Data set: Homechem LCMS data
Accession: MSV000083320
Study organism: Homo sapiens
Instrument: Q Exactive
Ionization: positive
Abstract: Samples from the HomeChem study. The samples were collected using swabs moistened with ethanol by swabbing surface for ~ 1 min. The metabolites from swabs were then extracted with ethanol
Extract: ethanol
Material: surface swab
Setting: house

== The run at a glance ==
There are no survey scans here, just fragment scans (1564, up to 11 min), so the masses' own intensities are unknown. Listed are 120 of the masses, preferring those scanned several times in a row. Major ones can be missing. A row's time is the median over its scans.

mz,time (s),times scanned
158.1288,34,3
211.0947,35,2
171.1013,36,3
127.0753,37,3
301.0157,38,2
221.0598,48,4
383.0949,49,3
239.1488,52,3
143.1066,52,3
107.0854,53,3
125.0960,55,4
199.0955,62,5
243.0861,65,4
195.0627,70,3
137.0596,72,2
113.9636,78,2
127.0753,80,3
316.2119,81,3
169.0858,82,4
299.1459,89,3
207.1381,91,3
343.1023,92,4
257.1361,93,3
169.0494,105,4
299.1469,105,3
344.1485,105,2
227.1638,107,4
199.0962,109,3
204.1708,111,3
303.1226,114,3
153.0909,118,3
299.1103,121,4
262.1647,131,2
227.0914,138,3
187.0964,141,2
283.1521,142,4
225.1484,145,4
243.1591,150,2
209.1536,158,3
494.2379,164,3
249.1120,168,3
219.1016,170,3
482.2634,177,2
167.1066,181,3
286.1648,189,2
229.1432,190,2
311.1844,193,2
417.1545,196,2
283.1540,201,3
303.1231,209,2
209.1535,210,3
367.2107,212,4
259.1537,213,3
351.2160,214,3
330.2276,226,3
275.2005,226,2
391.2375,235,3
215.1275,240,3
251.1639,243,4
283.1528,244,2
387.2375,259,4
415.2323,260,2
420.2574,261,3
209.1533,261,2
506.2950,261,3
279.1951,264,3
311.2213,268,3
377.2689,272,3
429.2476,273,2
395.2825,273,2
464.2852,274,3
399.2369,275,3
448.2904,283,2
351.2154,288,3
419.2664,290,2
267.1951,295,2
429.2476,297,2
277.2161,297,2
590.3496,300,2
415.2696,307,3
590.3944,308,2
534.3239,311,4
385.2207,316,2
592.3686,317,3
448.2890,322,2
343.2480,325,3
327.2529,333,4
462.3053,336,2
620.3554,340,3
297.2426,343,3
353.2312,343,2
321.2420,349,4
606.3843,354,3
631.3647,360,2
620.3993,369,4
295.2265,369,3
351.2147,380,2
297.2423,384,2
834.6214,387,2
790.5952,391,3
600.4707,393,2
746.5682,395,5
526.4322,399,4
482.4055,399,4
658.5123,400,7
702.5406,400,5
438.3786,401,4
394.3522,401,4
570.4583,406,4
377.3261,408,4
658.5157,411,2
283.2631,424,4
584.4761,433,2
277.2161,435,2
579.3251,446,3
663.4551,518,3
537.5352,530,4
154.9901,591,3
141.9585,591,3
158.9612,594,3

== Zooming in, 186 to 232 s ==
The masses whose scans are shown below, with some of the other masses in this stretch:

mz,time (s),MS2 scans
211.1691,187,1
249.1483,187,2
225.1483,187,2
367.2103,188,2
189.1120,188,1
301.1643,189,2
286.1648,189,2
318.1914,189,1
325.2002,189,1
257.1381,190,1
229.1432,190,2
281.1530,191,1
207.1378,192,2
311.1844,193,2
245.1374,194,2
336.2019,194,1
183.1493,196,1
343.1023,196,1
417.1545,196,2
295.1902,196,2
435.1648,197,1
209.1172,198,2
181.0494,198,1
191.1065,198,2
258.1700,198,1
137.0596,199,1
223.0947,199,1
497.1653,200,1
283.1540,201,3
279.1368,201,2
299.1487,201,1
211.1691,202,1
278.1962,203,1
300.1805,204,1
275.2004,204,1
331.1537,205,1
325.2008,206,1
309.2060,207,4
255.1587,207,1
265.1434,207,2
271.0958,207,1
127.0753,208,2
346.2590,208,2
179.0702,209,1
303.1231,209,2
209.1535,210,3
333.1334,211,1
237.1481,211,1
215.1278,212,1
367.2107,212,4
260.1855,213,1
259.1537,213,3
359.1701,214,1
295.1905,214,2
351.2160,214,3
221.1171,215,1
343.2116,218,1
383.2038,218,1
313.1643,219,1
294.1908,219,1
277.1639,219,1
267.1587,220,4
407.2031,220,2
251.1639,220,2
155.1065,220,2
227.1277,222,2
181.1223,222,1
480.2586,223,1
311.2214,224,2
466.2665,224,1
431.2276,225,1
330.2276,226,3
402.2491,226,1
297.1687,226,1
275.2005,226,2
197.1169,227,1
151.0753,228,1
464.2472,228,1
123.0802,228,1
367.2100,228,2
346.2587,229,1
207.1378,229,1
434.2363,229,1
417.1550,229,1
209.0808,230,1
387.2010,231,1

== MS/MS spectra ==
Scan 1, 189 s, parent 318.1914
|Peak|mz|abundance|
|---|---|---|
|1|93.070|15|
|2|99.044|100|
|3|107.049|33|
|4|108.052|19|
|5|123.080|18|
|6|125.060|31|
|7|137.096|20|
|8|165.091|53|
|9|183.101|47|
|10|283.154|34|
Likely formula C15H24O6 ([M+NH4]+, ion C15H28NO6+).
Assigned peaks: 283.154 C15H23O5+ | 183.101 C10H15O3+ | 165.091 C10H13O2+ | 137.096 C9H13O+ | 125.060 C7H9O2+ | 107.049 C7H7O+ | 99.044 C5H7O2+ | 93.070 C7H9+

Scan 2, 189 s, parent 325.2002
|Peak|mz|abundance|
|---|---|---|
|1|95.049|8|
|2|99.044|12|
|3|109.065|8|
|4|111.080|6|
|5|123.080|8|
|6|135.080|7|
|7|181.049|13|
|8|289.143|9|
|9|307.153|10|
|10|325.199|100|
Likely formula C18H28O5 ([M+H]+, ion C18H29O5+). A better scan would help confirm this.
Assigned peaks: 325.199 precursor | 181.049 C9H9O4+ | 111.080 C7H11O+ | 109.065 C7H9O+ | 99.044 C5H7O2+ | 95.049 C6H7O+

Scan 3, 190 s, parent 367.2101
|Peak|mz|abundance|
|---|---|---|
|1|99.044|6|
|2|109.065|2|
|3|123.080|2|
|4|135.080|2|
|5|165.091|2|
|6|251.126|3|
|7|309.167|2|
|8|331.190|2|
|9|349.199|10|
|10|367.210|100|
Ion formula C20H31O6+; adduct and structure open. A better scan would help confirm this.
Assigned peaks: 367.210 precursor | 331.190 C20H27O4+ | 165.091 C10H13O2+ | 109.065 C7H9O+ | 99.044 C5H7O2+

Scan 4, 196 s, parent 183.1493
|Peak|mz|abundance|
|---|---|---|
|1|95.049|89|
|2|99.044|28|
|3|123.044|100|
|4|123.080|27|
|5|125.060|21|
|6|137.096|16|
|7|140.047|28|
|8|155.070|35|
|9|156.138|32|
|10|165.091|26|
Tentative composition C10H19N2O+. A better scan would help confirm this. Much of the strong signal is not assigned to this ion.

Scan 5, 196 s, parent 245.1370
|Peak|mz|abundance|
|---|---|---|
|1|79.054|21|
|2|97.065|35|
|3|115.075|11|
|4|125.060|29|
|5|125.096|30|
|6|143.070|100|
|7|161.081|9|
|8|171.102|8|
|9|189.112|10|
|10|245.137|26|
Tentative composition C12H21O5+. Another ion of the same compound would help confirm this.
Assigned peaks: 245.137 precursor | 189.112 C9H17O4+ | 171.102 C9H15O3+ | 161.081 C7H13O4+ | 143.070 C7H11O3+ | 125.060 C7H9O2+ | 115.075 C6H11O2+ | 97.065 C6H9O+ | 79.054 C6H7+

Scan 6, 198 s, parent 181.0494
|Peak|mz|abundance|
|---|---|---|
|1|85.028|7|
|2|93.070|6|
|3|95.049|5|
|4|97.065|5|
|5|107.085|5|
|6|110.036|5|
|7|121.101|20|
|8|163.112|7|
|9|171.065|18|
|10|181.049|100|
Ion formula C9H9O4+; adduct and structure open.

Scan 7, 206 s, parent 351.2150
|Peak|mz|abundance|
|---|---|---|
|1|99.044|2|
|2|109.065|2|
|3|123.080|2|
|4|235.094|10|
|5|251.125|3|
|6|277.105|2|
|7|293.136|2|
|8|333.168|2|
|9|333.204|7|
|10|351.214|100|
Tentative composition C18H32NaO5+.
Assigned peaks: 351.214 precursor | 333.204 C18H30NaO4+ | 293.136 C14H22NaO5+ | 251.125 C12H20NaO4+ | 235.094 C11H16NaO4+ | 109.065 C7H9O+ | 99.044 C5H7O2+

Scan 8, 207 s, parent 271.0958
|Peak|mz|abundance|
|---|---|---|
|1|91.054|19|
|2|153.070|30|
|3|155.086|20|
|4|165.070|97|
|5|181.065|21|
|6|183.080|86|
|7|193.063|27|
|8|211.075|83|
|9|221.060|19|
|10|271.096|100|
[M+H]+ of C16H14O4; a weak lead is COc1cc(C=Cc2ccc(O)c(C=O)c2)ccc1O or something close to it.
Assigned peaks: 271.096 precursor | 221.060 C15H9O2+ | 211.075 C14H11O2+ | 183.080 C13H11O+ | 181.065 C13H9O+ | 165.070 C13H9+ | 155.086 C12H11+ | 153.070 C12H9+ | 91.054 C7H7+
Possible structures for C16H14O4 [M+H]+ (probability): COc1cc(C=Cc2ccc(O)c(C=O)c2)ccc1O: 0.12 | COc1cc(C=Cc2ccc(O)cc2)cc(C=O)c1O (in silico): 0.05 | none of these: 0.83

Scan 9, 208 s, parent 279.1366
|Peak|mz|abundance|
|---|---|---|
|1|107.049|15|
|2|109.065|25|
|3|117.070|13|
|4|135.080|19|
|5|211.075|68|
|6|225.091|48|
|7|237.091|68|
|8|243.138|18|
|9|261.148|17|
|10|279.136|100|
Tentative composition C19H19O2+.
Assigned peaks: 279.136 precursor | 237.091 C16H13O2+ | 225.091 C15H13O2+ | 211.075 C14H11O2+ | 117.070 C9H9+ | 109.065 C7H9O+ | 107.049 C7H7O+
Possible structures (probability): Oc1ccc2cc1Oc1ccc(cc1)CCC(O)CCC=C2 as [M+H-H2O]+ (in silico): 0.05 | Oc1ccc2cc1Oc1ccc(cc1)CCC=CC=CC2 as [M+H]+: 0.04 | Oc1ccc2cc1Oc1ccc(cc1)CCC=CC(O)CC2 as [M+H-H2O]+: 0.03 | none of these: 0.88

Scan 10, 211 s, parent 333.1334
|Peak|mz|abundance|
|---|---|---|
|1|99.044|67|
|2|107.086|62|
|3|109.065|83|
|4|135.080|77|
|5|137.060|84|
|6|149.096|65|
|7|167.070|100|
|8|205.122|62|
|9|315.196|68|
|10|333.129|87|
Tentative composition C18H21O6+. A better scan would help confirm this.
Assigned peaks: 333.129 precursor | 205.122 C13H17O2+ | 167.070 C9H11O3+ | 149.096 C10H13O+ | 137.060 C8H9O2+ | 109.065 C7H9O+ | 107.086 C8H11+ | 99.044 C5H7O2+

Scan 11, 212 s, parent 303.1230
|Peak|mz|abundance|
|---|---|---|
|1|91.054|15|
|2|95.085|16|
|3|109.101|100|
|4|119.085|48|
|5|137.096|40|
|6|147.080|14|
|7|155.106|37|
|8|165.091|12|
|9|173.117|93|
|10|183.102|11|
Tentative composition C17H19O5+. A better scan would help confirm this.
Assigned peaks: 183.102 C10H15O3+ | 165.091 C10H13O2+ | 155.106 C9H15O2+ | 147.080 C10H11O+ | 137.096 C9H13O+ | 119.085 C9H11+ | 109.101 C8H13+ | 95.085 C7H11+ | 91.054 C7H7+

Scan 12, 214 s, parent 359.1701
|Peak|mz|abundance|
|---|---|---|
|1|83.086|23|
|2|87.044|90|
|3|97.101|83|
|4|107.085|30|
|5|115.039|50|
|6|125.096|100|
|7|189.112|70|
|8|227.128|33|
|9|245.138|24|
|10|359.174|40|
Tentative composition C17H27O8+.
Assigned peaks: 359.174 precursor | 245.138 C12H21O5+ | 227.128 C12H19O4+ | 189.112 C9H17O4+ | 115.039 C5H7O3+ | 107.085 C8H11+ | 97.101 C7H13+ | 87.044 C4H7O2+ | 83.086 C6H11+

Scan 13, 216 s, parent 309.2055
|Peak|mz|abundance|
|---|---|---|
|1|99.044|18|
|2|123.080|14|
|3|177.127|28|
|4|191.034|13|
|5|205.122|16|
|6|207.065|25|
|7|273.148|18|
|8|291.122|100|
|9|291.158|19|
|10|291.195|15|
Tentative composition C18H29O4+.

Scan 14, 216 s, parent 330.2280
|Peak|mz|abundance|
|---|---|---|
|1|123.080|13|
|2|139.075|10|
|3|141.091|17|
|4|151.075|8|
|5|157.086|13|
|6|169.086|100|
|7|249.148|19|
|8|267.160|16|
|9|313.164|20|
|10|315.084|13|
Likely formula C17H28O5 ([M+NH4]+, ion C17H32NO5+).
Assigned peaks: 267.160 C15H23O4+ | 249.148 C15H21O3+ | 169.086 C9H13O3+ | 157.086 C8H13O3+ | 151.075 C9H11O2+ | 141.091 C8H13O2+ | 139.075 C8H11O2+

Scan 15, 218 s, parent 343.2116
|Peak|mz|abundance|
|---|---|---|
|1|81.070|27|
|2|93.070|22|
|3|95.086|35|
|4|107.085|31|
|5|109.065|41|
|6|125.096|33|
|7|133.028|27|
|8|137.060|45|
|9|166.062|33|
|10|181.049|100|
Tentative composition C18H31O6+. Another ion of the same compound would help confirm this.
Assigned peaks: 181.049 C9H9O4+ | 166.062 C9H10O3+• | 137.060 C8H9O2+ | 133.028 C8H5O2+ | 109.065 C7H9O+ | 107.085 C8H11+ | 95.086 C7H11+ | 93.070 C7H9+ | 81.070 C6H9+

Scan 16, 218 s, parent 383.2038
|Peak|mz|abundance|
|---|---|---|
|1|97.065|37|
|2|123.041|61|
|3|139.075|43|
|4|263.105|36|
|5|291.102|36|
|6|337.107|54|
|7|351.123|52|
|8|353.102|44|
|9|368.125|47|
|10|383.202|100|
Likely formula C18H32O7 ([M+Na]+, ion C18H32NaO7+). Another ion of the same compound would help confirm this.
Assigned peaks: 383.202 precursor | 139.075 C8H11O2+ | 123.041 C5H8NaO2+ | 97.065 C6H9O+

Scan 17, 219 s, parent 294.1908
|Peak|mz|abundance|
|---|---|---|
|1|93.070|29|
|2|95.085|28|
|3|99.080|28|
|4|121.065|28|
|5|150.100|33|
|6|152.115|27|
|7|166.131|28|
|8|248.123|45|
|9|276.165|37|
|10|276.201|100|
Tentative composition C13H28NO6+. A better scan would help confirm this.

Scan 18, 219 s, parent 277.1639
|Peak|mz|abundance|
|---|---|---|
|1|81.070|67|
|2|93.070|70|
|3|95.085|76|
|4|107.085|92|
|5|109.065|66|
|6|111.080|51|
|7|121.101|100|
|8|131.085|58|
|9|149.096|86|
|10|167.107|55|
Tentative composition C13H25O6+. Another ion of the same compound would help confirm this.
Assigned peaks: 167.107 C10H15O2+ | 149.096 C10H13O+ | 131.085 C10H11+ | 111.080 C7H11O+ | 109.065 C7H9O+ | 107.085 C8H11+ | 95.085 C7H11+ | 93.070 C7H9+ | 81.070 C6H9+

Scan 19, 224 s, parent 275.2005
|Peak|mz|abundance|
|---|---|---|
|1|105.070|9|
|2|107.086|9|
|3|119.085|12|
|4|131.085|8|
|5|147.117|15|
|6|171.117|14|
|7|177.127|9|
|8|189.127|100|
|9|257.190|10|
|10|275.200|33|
Ion formula C18H27O2+; adduct and structure open.
Assigned peaks: 275.200 precursor | 257.190 C18H25O+ | 189.127 C13H17O+ | 177.127 C12H17O+ | 171.117 C13H15+ | 147.117 C11H15+ | 131.085 C10H11+ | 119.085 C9H11+ | 107.086 C8H11+ | 105.070 C8H9+

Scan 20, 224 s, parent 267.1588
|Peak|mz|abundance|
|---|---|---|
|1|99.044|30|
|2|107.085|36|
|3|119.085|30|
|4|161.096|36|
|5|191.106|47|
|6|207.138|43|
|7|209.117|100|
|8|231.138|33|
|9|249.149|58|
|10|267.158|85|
Ion formula C15H23O4+; adduct and structure open.
Assigned peaks: 267.158 precursor | 249.149 C15H21O3+ | 231.138 C15H19O2+ | 209.117 C12H17O3+ | 207.138 C13H19O2+ | 191.106 C12H15O2+ | 161.096 C11H13O+ | 119.085 C9H11+ | 107.085 C8H11+ | 99.044 C5H7O2+

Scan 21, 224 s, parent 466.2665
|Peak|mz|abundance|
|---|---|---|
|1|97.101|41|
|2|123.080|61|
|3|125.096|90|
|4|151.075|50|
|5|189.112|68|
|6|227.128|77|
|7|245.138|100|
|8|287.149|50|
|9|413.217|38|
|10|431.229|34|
Tentative composition C21H40NO10+.
Assigned peaks: 413.217 C21H33O8+ | 287.149 C14H23O6+ | 245.138 C12H21O5+ | 227.128 C12H19O4+ | 189.112 C9H17O4+ | 151.075 C9H11O2+ | 97.101 C7H13+

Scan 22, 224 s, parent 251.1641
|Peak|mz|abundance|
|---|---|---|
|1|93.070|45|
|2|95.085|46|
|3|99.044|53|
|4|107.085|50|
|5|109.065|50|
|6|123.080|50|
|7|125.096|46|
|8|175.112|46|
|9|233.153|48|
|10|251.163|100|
Likely formula C15H22O3 ([M+H]+, ion C15H23O3+).
Assigned peaks: 251.163 precursor | 233.153 C15H21O2+ | 175.112 C12H15O+ | 109.065 C7H9O+ | 107.085 C8H11+ | 99.044 C5H7O2+ | 95.085 C7H11+ | 93.070 C7H9+

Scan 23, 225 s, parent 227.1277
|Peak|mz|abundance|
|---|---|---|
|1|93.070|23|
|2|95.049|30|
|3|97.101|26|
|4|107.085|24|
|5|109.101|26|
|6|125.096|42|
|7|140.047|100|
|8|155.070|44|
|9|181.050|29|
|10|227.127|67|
Ion formula C12H19O4+; adduct and structure open.
Assigned peaks: 227.127 precursor | 155.070 C8H11O3+ | 140.047 C7H8O3+• | 109.101 C8H13+ | 107.085 C8H11+ | 97.101 C7H13+ | 95.049 C6H7O+ | 93.070 C7H9+

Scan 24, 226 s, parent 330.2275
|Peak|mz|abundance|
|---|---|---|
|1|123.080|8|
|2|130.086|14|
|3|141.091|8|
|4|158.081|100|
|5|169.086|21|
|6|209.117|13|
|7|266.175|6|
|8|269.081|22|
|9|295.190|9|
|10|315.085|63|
Ion formula C17H32NO5+; adduct and structure open. A better scan would help confirm this.
Assigned peaks: 295.190 C17H27O4+ | 266.175 C15H24NO3+ | 169.086 C9H13O3+ | 158.081 C7H12NO3+ | 141.091 C8H13O2+

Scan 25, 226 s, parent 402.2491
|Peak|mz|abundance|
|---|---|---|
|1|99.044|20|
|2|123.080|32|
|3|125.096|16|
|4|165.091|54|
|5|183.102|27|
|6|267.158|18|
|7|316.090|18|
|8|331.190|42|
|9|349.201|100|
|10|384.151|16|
Likely formula C20H32O7 ([M+NH4]+, ion C20H36NO7+).
Assigned peaks: 349.201 C20H29O5+ | 331.190 C20H27O4+ | 267.158 C15H23O4+ | 183.102 C10H15O3+ | 165.091 C10H13O2+ | 99.044 C5H7O2+

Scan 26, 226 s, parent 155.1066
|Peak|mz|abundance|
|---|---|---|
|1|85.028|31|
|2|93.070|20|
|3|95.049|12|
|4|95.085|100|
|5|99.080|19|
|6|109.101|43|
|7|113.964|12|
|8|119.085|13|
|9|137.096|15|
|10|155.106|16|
Ion formula C9H15O2+; adduct and structure open.
Assigned peaks: 155.106 precursor | 137.096 C9H13O+ | 119.085 C9H11+ | 109.101 C8H13+ | 99.080 C6H11O+ | 95.085 C7H11+ | 95.049 C6H7O+ | 93.070 C7H9+ | 85.028 C4H5O2+

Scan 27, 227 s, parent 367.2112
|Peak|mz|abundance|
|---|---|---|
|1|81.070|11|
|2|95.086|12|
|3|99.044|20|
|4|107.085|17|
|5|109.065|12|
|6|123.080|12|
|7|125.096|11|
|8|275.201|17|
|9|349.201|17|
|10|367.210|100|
Tentative composition C20H31O6+.
Assigned peaks: 367.210 precursor | 349.201 C20H29O5+ | 275.201 C18H27O2+ | 109.065 C7H9O+ | 107.085 C8H11+ | 99.044 C5H7O2+ | 95.086 C7H11+ | 81.070 C6H9+

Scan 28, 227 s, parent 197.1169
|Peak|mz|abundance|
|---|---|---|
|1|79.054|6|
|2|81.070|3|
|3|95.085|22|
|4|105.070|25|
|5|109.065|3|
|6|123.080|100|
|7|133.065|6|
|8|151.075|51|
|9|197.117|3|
Ion formula C11H17O3+; adduct and structure open.
Assigned peaks: 197.117 precursor | 151.075 C9H11O2+ | 133.065 C9H9O+ | 105.070 C8H9+ | 95.085 C7H11+ | 79.054 C6H7+

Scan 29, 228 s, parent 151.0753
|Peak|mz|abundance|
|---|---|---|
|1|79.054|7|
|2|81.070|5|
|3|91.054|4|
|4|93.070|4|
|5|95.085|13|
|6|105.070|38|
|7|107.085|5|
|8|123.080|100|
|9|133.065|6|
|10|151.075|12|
Ion formula C9H11O2+; adduct and structure open.
Assigned peaks: 151.075 precursor | 133.065 C9H9O+ | 107.085 C8H11+ | 105.070 C8H9+ | 95.085 C7H11+ | 93.070 C7H9+ | 81.070 C6H9+ | 79.054 C6H7+

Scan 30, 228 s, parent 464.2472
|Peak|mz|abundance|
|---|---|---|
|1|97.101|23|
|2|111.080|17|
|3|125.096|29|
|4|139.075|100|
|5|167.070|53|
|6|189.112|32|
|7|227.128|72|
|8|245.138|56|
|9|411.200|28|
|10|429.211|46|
Tentative composition C21H38NO10+.
Assigned peaks: 429.211 C21H33O9+ | 411.200 C21H31O8+ | 245.138 C12H21O5+ | 227.128 C12H19O4+ | 189.112 C9H17O4+ | 167.070 C9H11O3+ | 139.075 C8H11O2+ | 111.080 C7H11O+ | 97.101 C7H13+

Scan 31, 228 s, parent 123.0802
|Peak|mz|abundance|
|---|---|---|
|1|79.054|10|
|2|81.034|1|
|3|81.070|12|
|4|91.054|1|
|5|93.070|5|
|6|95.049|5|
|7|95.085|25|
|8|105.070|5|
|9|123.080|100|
Ion formula C8H11O+; adduct and structure open.
Assigned peaks: 105.070 C8H9+ | 95.085 C7H11+ | 95.049 C6H7O+ | 93.070 C7H9+ | 81.070 C6H9+ | 79.054 C6H7+

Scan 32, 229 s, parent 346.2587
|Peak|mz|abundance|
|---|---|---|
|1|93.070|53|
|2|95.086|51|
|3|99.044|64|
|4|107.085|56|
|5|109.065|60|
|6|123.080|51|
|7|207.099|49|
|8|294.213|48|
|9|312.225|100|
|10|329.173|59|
Likely formula C18H32O5 ([M+NH4]+, ion C18H36NO5+). A better scan would help confirm this.
Assigned peaks: 109.065 C7H9O+ | 107.085 C8H11+ | 99.044 C5H7O2+ | 95.086 C7H11+ | 93.070 C7H9+

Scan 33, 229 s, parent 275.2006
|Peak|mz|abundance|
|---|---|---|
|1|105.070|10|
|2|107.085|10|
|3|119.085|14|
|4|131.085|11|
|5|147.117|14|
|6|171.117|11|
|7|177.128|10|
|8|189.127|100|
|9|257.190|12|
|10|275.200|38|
Ion formula C18H27O2+; adduct and structure open.
Assigned peaks: 275.200 precursor | 257.190 C18H25O+ | 189.127 C13H17O+ | 177.128 C12H17O+ | 171.117 C13H15+ | 147.117 C11H15+ | 131.085 C10H11+ | 119.085 C9H11+ | 107.085 C8H11+ | 105.070 C8H9+

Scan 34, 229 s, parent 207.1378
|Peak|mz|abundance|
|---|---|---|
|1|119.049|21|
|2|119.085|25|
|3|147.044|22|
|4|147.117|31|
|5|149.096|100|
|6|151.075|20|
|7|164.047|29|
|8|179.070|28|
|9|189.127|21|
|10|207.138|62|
Ion formula C13H19O2+; adduct and structure open.
Assigned peaks: 207.138 precursor | 189.127 C13H17O+ | 151.075 C9H11O2+ | 149.096 C10H13O+ | 147.117 C11H15+ | 119.085 C9H11+ | 119.049 C8H7O+

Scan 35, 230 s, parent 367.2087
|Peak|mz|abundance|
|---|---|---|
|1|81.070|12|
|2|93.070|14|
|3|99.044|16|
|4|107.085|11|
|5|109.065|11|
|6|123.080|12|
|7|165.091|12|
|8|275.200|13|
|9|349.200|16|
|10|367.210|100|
Tentative composition C18H32NaO6+. A better scan would help confirm this.
Assigned peaks: 367.210 precursor | 275.200 C18H27O2+ | 165.091 C10H13O2+ | 109.065 C7H9O+ | 107.085 C8H11+ | 99.044 C5H7O2+ | 93.070 C7H9+ | 81.070 C6H9+

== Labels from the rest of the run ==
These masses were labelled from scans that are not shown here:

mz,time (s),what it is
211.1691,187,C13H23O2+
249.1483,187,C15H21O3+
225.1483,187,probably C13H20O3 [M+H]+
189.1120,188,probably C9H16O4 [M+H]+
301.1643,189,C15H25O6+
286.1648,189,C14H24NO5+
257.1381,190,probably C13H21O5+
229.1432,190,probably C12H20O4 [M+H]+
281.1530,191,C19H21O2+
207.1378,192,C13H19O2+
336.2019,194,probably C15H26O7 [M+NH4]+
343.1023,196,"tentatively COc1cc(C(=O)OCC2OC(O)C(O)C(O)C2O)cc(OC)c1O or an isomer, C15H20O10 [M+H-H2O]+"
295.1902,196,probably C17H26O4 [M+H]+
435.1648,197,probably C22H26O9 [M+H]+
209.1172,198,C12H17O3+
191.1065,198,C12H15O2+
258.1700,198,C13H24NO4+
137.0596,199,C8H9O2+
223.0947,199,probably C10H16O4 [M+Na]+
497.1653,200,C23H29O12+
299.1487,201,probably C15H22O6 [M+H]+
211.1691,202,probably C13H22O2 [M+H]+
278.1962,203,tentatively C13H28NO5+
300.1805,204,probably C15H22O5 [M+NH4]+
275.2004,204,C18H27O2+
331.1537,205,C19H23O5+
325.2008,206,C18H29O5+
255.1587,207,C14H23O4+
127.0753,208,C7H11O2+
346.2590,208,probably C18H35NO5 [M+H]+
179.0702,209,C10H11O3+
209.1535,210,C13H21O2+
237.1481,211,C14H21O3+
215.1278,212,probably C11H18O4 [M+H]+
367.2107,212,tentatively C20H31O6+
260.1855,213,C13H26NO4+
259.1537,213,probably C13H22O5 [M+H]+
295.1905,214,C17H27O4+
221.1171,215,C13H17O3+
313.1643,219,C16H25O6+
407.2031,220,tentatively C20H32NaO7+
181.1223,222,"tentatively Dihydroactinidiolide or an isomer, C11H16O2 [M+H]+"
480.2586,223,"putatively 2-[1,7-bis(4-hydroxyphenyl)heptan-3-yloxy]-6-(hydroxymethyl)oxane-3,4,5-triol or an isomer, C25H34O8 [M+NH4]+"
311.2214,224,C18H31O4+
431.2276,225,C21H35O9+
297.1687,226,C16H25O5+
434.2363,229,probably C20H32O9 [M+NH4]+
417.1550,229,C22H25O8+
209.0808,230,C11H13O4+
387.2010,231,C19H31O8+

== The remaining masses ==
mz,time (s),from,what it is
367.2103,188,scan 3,probably C20H31O6+
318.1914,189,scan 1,probably C15H24O6 [M+NH4]+
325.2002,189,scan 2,probably C18H28O5 [M+H]+
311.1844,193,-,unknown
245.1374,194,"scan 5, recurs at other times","tentatively C12H21O5+ (perhaps background, or a peak's tail)"
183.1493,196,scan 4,tentatively C10H19N2O+ (the spectrum may be mixed)
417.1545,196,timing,probably [M+H-H2O]+ of the molecule that gives 435.1648 (C22H26O9)
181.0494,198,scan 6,probably C9H9O4+
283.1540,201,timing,probably [M+H]+ of the molecule that gives 300.1805 (C15H22O5)
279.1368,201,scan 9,tentatively C19H19O2+
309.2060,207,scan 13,tentatively C18H29O4+
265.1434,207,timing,probably [M+H-H2O]+ of the molecule that gives 300.1805 (C15H22O5)
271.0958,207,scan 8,"tentatively COc1cc(C=Cc2ccc(O)c(C=O)c2)ccc1O or an isomer, C16H14O4 [M+H]+"
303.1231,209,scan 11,tentatively C17H19O5+
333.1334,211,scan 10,tentatively C18H21O6+
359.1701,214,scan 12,tentatively C17H27O8+
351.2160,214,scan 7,tentatively C18H32NaO5+
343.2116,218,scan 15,tentatively C18H31O6+
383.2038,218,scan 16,probably C18H32O7 [M+Na]+
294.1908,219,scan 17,tentatively C13H28NO6+
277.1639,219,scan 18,tentatively C13H25O6+
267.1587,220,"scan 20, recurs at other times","C15H23O4+ (perhaps background, or a peak's tail)"
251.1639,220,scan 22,probably C15H22O3 [M+H]+
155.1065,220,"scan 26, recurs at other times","C9H15O2+ (perhaps background, or a peak's tail)"
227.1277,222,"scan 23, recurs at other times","C12H19O4+ (perhaps background, or a peak's tail)"
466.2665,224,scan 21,tentatively C21H40NO10+
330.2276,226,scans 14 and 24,probably C17H28O5 [M+NH4]+
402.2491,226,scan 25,probably C20H32O7 [M+NH4]+
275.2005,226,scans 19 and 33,C18H27O2+
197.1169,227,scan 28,C11H17O3+
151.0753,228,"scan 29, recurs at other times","C9H11O2+ (perhaps background, or a peak's tail)"
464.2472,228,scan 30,tentatively C21H38NO10+
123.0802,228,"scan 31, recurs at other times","C8H11O+ (perhaps background, or a peak's tail)"
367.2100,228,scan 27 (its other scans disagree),tentatively C20H31O6+
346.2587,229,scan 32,probably C18H32O5 [M+NH4]+
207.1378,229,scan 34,C13H19O2+

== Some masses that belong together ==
- At 197 s, 2 masses probably come from one molecule, C22H26O9: 435.1648 [M+H]+ and 417.1545 [M+H-H2O]+.
- At 204 s, 3 masses probably come from one molecule, C15H22O5: 300.1805 [M+NH4]+, 283.1540 [M+H]+ and 265.1434 [M+H-H2O]+.